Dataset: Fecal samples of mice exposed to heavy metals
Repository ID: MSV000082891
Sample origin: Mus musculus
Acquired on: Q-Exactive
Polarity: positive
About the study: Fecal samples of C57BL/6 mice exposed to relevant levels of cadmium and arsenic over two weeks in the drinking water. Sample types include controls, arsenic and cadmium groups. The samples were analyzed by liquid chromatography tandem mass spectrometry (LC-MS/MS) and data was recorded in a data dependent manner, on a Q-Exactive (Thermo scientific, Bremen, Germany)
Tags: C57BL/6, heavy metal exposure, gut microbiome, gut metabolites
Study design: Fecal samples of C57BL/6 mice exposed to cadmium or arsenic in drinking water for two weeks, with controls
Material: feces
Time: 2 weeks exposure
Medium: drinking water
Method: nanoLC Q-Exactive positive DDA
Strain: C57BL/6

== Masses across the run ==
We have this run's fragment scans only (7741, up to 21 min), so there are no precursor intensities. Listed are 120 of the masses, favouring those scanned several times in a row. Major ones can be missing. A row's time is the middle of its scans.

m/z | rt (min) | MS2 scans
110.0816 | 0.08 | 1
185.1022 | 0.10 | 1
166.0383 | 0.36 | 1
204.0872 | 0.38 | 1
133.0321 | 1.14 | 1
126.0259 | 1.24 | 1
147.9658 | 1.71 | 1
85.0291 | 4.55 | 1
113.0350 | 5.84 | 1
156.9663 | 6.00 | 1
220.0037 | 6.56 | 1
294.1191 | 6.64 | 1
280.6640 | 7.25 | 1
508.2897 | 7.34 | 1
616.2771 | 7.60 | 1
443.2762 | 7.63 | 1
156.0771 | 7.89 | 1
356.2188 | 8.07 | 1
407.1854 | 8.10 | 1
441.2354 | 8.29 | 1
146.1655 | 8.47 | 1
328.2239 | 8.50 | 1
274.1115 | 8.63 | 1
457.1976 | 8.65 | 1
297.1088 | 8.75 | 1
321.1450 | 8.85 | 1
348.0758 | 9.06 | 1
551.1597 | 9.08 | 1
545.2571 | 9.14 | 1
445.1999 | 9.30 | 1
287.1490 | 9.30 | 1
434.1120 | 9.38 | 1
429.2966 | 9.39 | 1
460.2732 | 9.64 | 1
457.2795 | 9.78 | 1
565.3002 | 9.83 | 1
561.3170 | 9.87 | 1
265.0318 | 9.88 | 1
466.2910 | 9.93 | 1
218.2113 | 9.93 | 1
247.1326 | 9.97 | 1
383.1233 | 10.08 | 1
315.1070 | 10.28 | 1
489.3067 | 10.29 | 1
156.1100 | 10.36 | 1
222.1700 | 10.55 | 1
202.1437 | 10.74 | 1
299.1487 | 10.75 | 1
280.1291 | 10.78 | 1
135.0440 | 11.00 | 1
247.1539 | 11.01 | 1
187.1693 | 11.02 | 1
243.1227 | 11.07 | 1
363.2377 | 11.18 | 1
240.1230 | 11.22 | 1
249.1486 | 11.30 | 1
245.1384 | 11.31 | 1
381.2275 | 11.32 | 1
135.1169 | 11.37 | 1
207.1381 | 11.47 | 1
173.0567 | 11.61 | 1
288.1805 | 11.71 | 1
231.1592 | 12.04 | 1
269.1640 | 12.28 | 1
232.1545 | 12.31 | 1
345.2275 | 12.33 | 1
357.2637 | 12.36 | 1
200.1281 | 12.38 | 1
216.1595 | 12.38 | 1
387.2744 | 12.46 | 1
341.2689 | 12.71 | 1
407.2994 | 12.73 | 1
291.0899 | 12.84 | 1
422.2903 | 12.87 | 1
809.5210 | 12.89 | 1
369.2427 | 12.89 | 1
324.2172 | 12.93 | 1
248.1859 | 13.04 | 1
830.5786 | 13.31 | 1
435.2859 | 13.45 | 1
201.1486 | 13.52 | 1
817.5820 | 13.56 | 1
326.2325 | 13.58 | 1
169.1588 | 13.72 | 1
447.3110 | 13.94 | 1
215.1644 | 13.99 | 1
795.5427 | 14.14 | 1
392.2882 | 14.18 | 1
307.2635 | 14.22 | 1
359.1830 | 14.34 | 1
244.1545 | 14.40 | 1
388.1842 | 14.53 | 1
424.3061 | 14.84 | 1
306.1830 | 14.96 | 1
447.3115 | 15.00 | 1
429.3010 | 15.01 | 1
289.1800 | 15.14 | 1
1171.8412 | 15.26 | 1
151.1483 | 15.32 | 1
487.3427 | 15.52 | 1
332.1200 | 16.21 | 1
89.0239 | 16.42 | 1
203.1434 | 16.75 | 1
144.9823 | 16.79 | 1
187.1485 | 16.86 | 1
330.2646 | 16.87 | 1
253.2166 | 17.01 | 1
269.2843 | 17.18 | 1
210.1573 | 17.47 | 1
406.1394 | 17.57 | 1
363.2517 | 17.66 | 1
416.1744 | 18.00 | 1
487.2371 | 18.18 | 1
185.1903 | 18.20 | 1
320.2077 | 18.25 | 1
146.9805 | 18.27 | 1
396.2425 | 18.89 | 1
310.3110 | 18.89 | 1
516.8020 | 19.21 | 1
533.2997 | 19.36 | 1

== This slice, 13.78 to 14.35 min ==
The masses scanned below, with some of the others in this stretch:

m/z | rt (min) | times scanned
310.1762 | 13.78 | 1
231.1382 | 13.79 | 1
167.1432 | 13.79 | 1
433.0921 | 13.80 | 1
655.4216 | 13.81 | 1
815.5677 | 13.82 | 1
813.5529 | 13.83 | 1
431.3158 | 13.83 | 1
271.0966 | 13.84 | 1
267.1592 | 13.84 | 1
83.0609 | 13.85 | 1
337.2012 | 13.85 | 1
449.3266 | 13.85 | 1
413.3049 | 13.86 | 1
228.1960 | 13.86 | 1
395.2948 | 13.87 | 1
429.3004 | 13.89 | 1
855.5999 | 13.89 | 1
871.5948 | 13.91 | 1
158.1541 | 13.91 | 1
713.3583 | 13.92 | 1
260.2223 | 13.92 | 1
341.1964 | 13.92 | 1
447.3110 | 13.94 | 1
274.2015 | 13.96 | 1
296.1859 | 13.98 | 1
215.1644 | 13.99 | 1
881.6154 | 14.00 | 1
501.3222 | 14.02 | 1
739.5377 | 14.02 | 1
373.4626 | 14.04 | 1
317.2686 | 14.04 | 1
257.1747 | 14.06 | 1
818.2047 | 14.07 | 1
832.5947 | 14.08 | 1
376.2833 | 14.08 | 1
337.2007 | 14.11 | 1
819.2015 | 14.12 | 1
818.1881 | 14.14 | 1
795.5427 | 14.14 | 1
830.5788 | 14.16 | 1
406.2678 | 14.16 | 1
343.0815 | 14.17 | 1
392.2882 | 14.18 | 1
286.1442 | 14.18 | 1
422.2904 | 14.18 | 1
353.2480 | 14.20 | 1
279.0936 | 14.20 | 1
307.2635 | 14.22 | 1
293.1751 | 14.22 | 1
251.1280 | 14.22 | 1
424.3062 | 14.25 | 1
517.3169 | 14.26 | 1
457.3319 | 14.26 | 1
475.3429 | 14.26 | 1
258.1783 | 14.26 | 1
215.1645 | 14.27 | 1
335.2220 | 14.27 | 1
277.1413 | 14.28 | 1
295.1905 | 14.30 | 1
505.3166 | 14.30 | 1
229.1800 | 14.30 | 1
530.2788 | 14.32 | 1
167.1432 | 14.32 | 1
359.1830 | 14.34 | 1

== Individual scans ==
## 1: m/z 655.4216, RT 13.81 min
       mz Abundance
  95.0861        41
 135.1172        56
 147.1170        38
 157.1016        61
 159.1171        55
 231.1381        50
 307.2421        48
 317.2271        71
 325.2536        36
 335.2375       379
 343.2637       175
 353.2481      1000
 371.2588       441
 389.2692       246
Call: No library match. Candidate ion formulas, none certain: C39H59O8+ 0.51. The first would be C39H58O8 as [M+H]+. Under C39H59O8+: peaks explained: 389.2692 C24H37O4+, 371.2588 C24H35O3+, 353.2481 C24H33O2+, 343.2637 C23H35O2+, 335.2375 C24H31O+, 317.2271 C24H29+, 307.2421 C23H31+, 231.1381 C15H19O2+, 159.1171 C12H15+, 157.1016 C12H13+, 135.1172 C10H15+, 95.0861 C7H11+.

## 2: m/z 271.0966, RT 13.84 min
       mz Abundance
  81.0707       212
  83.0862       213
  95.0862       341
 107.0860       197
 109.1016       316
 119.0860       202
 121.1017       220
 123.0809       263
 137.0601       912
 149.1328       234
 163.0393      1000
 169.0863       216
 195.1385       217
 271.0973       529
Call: Tentatively sativanone, COc1ccc(C2COc3cc(O)ccc3C2=O)cc1 or a related isomer (C16H14O4, [M+H]+).
Fragment ions: 271.0973: precursor; 163.0393: C9H7O3+; 137.0601: C8H9O2+; 123.0809: C8H11O+; 119.0860: C9H11+; 107.0860: C8H11+; 81.0707: C6H9+
Structure candidates for C16H14O4 [M+H]+, most likely first: sativanone, COc1ccc(C2COc3cc(O)ccc3C2=O)cc1 25%; not listed 75%

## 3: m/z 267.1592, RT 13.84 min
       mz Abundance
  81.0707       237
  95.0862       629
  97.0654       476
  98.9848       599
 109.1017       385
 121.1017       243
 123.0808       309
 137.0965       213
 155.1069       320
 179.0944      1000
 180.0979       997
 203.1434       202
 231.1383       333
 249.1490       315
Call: The ion is C15H23O4+.
Fragment ions: 249.1490: C15H21O3+; 231.1383: C15H19O2+; 203.1434: C14H19O+; 155.1069: C9H15O2+; 137.0965: C9H13O+; 123.0808: C8H11O+; 121.1017: C9H13+; 109.1017: C8H13+; 97.0654: C6H9O+; 95.0862: C7H11+; 81.0707: C6H9+

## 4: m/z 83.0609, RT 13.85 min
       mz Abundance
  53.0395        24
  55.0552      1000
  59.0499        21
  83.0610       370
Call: Ion C4H7N2+, likely [M+H]+ of C4H6N2; structure open.

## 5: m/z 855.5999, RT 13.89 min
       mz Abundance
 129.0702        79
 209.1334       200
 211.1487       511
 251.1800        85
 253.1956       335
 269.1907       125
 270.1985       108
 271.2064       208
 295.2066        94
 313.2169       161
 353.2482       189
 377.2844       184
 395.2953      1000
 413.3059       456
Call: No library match. Formula: undetermined. By mass alone: 129.0702 C10H9+.

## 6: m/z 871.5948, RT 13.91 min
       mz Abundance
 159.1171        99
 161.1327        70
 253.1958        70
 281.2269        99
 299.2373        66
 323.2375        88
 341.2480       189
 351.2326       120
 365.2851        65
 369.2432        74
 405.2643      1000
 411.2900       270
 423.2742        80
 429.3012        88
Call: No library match. Formula: undetermined. By mass alone: 161.1327 C12H17+, 159.1171 C12H15+.

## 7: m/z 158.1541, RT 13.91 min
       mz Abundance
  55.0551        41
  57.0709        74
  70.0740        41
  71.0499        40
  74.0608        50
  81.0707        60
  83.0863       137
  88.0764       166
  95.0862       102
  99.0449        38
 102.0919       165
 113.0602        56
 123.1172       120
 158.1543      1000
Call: Ion C9H20NO+, likely [M+H]+ of C9H19NO; structure open.
Fragment ions: 158.1543: precursor; 123.1172: C9H15+; 102.0919: C5H12NO+; 95.0862: C7H11+; 88.0764: C4H10NO+; 83.0863: C6H11+; 81.0707: C6H9+; 74.0608: C3H8NO+; 71.0499: C4H7O+; 57.0709: C4H9+; 55.0551: C4H7+

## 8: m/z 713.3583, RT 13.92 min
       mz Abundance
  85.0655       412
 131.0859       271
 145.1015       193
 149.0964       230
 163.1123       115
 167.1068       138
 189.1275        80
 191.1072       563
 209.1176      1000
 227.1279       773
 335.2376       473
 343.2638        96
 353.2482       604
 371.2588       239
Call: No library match. Candidate ion formulas, none certain: C32H57O17+ 0.48. By mass alone: 145.1015 C11H13+, 131.0859 C10H11+, 85.0655 C5H9O+.

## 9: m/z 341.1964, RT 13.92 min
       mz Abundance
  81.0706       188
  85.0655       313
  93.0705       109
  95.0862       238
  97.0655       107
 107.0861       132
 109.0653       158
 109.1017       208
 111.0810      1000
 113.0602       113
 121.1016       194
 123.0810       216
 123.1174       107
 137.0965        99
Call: Ion C18H29O6+, likely [M+H]+ of C18H28O6; structure open.
Fragment ions: 137.0965: C9H13O+; 123.1174: C9H15+; 123.0810: C8H11O+; 121.1016: C9H13+; 113.0602: C6H9O2+; 111.0810: C7H11O+; 109.1017: C8H13+; 109.0653: C7H9O+; 107.0861: C8H11+; 97.0655: C6H9O+; 95.0862: C7H11+; 93.0705: C7H9+; 85.0655: C5H9O+; 81.0706: C6H9+

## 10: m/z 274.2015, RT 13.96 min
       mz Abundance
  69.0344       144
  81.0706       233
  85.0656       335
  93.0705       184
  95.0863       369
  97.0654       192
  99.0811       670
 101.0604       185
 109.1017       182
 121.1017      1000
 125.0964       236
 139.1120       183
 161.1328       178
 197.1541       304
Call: Ion C14H28NO4+, likely [M+NH4]+ of C14H24O4; structure open.
Fragment ions: 197.1541: C12H21O2+; 161.1328: C12H17+; 139.1120: C9H15O+; 125.0964: C8H13O+; 121.1017: C9H13+; 109.1017: C8H13+; 101.0604: C5H9O2+; 99.0811: C6H11O+; 97.0654: C6H9O+; 95.0863: C7H11+; 93.0705: C7H9+; 85.0656: C5H9O+; 81.0706: C6H9+; 69.0344: C4H5O+

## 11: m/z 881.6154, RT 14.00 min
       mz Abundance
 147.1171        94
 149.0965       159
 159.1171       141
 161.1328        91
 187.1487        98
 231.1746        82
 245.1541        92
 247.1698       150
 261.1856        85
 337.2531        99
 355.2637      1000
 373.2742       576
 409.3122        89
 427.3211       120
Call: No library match. Formula: undetermined. By mass alone: 161.1328 C12H17+, 159.1171 C12H15+, 147.1171 C11H15+.

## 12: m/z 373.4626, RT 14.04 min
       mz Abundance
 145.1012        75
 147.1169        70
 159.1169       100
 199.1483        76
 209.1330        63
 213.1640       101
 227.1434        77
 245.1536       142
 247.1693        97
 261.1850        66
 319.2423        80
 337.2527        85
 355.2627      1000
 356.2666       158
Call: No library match. Formula: undetermined. By mass alone: 159.1169 C12H15+, 147.1169 C11H15+, 145.1012 C11H13+.

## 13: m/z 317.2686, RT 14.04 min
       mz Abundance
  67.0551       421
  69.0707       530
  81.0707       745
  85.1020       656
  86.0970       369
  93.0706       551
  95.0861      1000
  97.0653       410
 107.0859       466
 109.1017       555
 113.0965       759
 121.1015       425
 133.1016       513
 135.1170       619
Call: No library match. Formula: undetermined. By mass alone: 109.1017 C8H13+, 107.0859 C8H11+, 95.0861 C7H11+, 93.0706 C7H9+, 86.0970 C5H12N+, 85.1020 C6H13+, 81.0707 C6H9+, 69.0707 C5H9+, 67.0551 C5H7+. Commonly read as 86.0970 (leucine or isoleucine immonium), though other structures fit.

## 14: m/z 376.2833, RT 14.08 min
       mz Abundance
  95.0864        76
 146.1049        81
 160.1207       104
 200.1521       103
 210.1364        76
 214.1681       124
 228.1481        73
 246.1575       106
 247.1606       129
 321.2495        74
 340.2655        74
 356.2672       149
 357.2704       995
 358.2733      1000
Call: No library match. Formula: undetermined. Losses from the precursor: H2O to 358.2733. By mass alone: 95.0864 C7H11+.

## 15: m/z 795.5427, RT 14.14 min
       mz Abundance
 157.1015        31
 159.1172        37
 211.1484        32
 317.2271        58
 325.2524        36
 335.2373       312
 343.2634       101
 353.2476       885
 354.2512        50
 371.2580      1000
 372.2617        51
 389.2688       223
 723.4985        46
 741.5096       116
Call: Best ion formula, uncertain: C48H75O9+. Another ion of the same compound would help confirm this.
Fragment ions: 741.5096: C48H69O6+; 723.4985: C48H67O5+; 389.2688: C24H37O4+; 371.2580: C24H35O3+; 353.2476: C24H33O2+; 343.2634: C23H35O2+; 335.2373: C24H31O+; 317.2271: C24H29+

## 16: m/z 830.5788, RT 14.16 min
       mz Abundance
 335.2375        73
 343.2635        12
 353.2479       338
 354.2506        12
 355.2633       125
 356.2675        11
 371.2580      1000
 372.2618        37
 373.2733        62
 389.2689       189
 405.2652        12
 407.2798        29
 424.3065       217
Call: Best ion formula, uncertain: C48H80NO10+. Another ion of the same compound would help confirm this.
Fragment ions: 424.3065: C24H42NO5+; 389.2689: C24H37O4+; 373.2733: C24H37O3+; 371.2580: C24H35O3+; 355.2633: C24H35O2+; 353.2479: C24H33O2+; 335.2375: C24H31O+

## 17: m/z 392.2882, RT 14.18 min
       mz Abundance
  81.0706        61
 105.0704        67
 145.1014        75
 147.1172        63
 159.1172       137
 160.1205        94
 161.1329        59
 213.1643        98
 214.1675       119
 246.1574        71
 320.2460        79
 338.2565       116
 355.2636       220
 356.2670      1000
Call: The ion is C24H39O4+. What was isolated is the M+1 isotope of that ion.

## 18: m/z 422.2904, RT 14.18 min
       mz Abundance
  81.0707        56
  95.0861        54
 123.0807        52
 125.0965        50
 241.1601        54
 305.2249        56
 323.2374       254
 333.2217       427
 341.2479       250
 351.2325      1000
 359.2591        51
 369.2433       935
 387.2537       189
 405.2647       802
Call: Tentatively 3a-7,12-diketo-cholanic-acid, CC(CCC(=O)O)C1CCC2C3C(=O)CC4CC(O)CCC4(C)C3CC(=O)C12C or a related isomer (C24H36O5, [M+NH4]+). Likely class: Steroids and steroid derivatives.
Fragment ions: 405.2647: C24H37O5+; 387.2537: C24H35O4+; 369.2433: C24H33O3+; 359.2591: C23H35O3+; 351.2325: C24H31O2+; 341.2479: C23H33O2+; 333.2217: C24H29O+; 323.2374: C23H31O+; 125.0965: C8H13O+; 123.0807: C8H11O+; 95.0861: C7H11+; 81.0707: C6H9+
Structure candidates for C24H36O5 [M+NH4]+, most likely first: 3a-7,12-diketo-cholanic-acid, CC(CCC(=O)O)C1CCC2C3C(=O)CC4CC(O)CCC4(C)C3CC(=O)C12C 31%; not listed 69%

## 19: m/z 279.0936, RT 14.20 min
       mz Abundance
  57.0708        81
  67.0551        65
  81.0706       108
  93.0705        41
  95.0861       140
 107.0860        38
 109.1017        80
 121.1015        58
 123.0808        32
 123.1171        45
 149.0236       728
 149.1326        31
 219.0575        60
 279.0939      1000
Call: Best ion formula, uncertain: C18H16OP+. The call may need more than this one scan.

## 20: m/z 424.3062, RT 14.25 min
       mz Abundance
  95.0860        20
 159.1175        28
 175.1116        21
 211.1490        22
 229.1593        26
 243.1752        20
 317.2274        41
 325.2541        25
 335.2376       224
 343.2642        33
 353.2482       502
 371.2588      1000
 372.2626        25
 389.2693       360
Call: Likely CC(CCC(=O)O)C1CCC2C3C(=O)C(O)C4CC(O)CCC4(C)C3CCC12C or a close isomer (C24H38O5, [M+NH4]+).
Fragment ions: 389.2693: C24H37O4+; 371.2588: C24H35O3+; 353.2482: C24H33O2+; 335.2376: C24H31O+
Structure candidates for C24H38O5 [M+NH4]+, most likely first: CC(CCC(=O)O)C1CCC2C3C(=O)C(O)C4CC(O)CCC4(C)C3CCC12C 14%; not listed 86%

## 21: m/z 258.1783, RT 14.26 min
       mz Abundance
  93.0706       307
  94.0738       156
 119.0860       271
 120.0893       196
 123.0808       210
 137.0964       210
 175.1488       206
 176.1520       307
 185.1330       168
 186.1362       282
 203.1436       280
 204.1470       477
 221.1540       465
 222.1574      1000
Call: The ion is C14H25O4+. What was isolated is the M+1 isotope of that ion.

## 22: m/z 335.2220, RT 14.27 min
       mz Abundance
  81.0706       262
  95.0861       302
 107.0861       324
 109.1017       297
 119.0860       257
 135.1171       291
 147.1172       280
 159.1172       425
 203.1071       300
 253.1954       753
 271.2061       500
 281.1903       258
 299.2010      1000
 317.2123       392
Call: The ion is C20H31O4+.
Fragment ions: 317.2123: C20H29O3+; 299.2010: C20H27O2+; 281.1903: C20H25O+; 271.2061: C19H27O+; 253.1954: C19H25+; 203.1071: C13H15O2+; 159.1172: C12H15+; 147.1172: C11H15+; 135.1171: C10H15+; 119.0860: C9H11+; 109.1017: C8H13+; 107.0861: C8H11+; 95.0861: C7H11+; 81.0706: C6H9+

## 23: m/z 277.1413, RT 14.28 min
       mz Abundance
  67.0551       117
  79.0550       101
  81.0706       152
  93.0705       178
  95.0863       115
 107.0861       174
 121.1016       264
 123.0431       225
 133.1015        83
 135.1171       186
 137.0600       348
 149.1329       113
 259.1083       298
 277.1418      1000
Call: Ion C14H22NaO4+, likely [M+Na]+ of C14H22O4; structure open. This scan alone may not settle the call.
Fragment ions: 277.1418: precursor; 149.1329: C11H17+; 137.0600: C8H9O2+; 135.1171: C10H15+; 133.1015: C10H13+; 123.0431: C5H8NaO2+; 121.1016: C9H13+; 107.0861: C8H11+; 95.0863: C7H11+; 93.0705: C7H9+; 81.0706: C6H9+; 79.0550: C6H7+; 67.0551: C5H7+

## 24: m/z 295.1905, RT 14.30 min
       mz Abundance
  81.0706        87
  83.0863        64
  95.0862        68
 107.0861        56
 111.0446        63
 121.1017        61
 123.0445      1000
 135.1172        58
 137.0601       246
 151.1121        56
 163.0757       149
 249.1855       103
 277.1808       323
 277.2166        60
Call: Ion C17H27O4+, likely [M+H]+ of C17H26O4; structure open.
Fragment ions: 277.1808: C17H25O3+; 249.1855: C16H25O2+; 163.0757: C10H11O2+; 151.1121: C10H15O+; 137.0601: C8H9O2+; 135.1172: C10H15+; 123.0445: C7H7O2+; 121.1017: C9H13+; 111.0446: C6H7O2+; 107.0861: C8H11+; 95.0862: C7H11+; 83.0863: C6H11+; 81.0706: C6H9+
Structure candidates for C17H26O4 [M+H]+, most likely first: O=C(O)CCCCCCCCCCc1cc(O)cc(O)c1 (in silico) 17%; 11-(3,4-dihydroxyphenyl)undecanoic acid, O=C(O)CCCCCCCCCCc1ccc(O)c(O)c1 8%; not listed 75%

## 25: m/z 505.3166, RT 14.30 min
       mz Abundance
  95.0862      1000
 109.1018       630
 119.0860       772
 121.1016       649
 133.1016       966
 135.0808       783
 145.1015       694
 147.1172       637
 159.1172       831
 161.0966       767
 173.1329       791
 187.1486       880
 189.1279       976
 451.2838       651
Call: Ion C29H45O7+, likely [M+H]+ of C29H44O7; structure open.
Fragment ions: 451.2838: C29H39O4+; 189.1279: C13H17O+; 187.1486: C14H19+; 173.1329: C13H17+; 161.0966: C11H13O+; 159.1172: C12H15+; 147.1172: C11H15+; 145.1015: C11H13+; 135.0808: C9H11O+; 133.1016: C10H13+; 121.1016: C9H13+; 119.0860: C9H11+; 109.1018: C8H13+; 95.0862: C7H11+

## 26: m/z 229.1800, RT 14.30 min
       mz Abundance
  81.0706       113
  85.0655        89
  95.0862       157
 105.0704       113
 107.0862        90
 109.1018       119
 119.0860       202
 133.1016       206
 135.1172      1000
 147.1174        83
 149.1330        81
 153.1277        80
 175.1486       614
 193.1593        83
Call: Level 3: related to the [M+H]+ ion of 12-Hydroxy lauric acid, O=C(O)CCCCCCCCCCCO, with +C (+12.0000 Da). (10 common, 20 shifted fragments) Formula C13H24O3, [M+H]+. The scaffold is a hypothesis.
Fragment ions: 193.1593: C13H21O+; 175.1486: C13H19+; 147.1174: C11H15+; 135.1172: C10H15+; 133.1016: C10H13+; 119.0860: C9H11+; 109.1018: C8H13+; 107.0862: C8H11+; 105.0704: C8H9+; 95.0862: C7H11+; 85.0655: C5H9O+; 81.0706: C6H9+

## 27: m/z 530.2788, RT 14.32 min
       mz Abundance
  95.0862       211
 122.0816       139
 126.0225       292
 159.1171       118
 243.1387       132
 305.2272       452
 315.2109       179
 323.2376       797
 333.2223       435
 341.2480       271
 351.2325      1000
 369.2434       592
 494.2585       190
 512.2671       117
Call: Ion C26H44NO8S+, likely [M+H]+ of C26H43NO8S; structure open. Likely class: Steroids and steroid derivatives.
Fragment ions: 512.2671: C26H42NO7S+; 494.2585: C26H40NO6S+; 369.2434: C24H33O3+; 351.2325: C24H31O2+; 341.2480: C23H33O2+; 333.2223: C24H29O+; 323.2376: C23H31O+; 315.2109: C24H27+; 305.2272: C23H29+; 243.1387: C16H19O2+; 159.1171: C12H15+; 126.0225: C2H8NO3S+; 122.0816: C4H12NO3+; 95.0862: C7H11+
Structure candidates for C26H43NO8S [M+H]+, most likely first: CC(C=CC(=O)NCCS(=O)(=O)O)C1CCC2C3C(O)C(O)C4CC(O)CCC4(C)C3CC(O)C12C 16%; CC(CCC(=O)NCCS(=O)(=O)O)C1CCC2C3C(O)CC4CC(O)CCC4(C)C3C(O)C(=O)C12C (in silico) 5%; not listed 79%

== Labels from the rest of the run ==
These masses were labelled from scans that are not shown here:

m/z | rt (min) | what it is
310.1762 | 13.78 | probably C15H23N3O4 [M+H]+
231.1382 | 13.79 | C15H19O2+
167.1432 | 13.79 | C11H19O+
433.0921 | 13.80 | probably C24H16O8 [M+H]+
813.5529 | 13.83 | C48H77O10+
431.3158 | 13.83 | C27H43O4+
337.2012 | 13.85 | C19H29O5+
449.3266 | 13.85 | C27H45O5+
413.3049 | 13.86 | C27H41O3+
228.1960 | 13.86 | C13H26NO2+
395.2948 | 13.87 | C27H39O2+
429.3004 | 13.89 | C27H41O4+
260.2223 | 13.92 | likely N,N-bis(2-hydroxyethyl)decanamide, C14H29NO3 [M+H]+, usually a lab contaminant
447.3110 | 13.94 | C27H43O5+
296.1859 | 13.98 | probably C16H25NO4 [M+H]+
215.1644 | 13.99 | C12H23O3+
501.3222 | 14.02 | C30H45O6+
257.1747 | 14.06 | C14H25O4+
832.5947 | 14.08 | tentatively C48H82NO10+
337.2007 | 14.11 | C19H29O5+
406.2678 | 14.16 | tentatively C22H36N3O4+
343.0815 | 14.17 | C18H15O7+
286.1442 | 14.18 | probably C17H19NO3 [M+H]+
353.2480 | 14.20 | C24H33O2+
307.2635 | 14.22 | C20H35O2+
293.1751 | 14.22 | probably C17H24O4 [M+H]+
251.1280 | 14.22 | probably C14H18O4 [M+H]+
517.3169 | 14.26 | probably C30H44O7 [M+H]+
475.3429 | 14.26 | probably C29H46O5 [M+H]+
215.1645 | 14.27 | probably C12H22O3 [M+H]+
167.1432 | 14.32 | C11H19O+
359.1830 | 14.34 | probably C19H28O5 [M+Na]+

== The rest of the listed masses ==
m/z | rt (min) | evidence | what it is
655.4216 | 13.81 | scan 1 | unassigned
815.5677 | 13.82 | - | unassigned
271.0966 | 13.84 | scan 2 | tentatively sativanone or an isomer, C16H14O4 [M+H]+
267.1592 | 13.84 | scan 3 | C15H23O4+
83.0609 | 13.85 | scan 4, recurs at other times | probably C4H6N2 [M+H]+ (perhaps background, or a peak's tail)
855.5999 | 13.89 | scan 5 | unassigned
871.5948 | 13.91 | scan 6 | unassigned
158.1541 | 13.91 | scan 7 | probably C9H19NO [M+H]+
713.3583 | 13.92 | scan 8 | unassigned
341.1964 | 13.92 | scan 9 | probably C18H28O6 [M+H]+
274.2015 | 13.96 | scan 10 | probably C14H24O4 [M+NH4]+
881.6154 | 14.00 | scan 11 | unassigned
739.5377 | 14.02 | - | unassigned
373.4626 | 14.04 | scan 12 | unassigned
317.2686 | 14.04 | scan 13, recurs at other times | unassigned (perhaps background, or a peak's tail)
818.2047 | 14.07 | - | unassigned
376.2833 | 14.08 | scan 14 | unassigned
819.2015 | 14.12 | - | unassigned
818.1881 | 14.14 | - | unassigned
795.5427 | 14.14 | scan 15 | tentatively C48H75O9+
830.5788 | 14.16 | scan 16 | tentatively C48H80NO10+
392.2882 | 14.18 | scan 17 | perhaps an isotope peak of C24H39O4+
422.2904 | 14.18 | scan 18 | tentatively 3a-7,12-diketo-cholanic-acid or an isomer, C24H36O5 [M+NH4]+
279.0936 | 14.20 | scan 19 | tentatively C18H16OP+
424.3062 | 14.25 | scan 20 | likely CC(CCC(=O)O)C1CCC2C3C(=O)C(O)C4CC(O)CCC4(C)C3CCC12C or an isomer, C24H38O5 [M+NH4]+
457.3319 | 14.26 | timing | probably [M+H-H2O]+ of the molecule that gives 475.3429 (C29H46O5)
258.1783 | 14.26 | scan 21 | perhaps an isotope peak of C14H25O4+
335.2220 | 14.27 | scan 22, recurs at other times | C20H31O4+ (perhaps background, or a peak's tail)
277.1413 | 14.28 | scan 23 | probably C14H22O4 [M+Na]+
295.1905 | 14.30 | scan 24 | probably C17H26O4 [M+H]+
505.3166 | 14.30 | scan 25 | probably C29H44O7 [M+H]+
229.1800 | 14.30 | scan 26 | probably C13H24O3 [M+H]+
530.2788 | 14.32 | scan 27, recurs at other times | probably C26H43NO8S [M+H]+ (perhaps background, or a peak's tail)

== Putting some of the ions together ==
- At 14.26 min, 2 masses probably come from one molecule, C29H46O5: 475.3429 [M+H]+ and 457.3319 [M+H-H2O]+.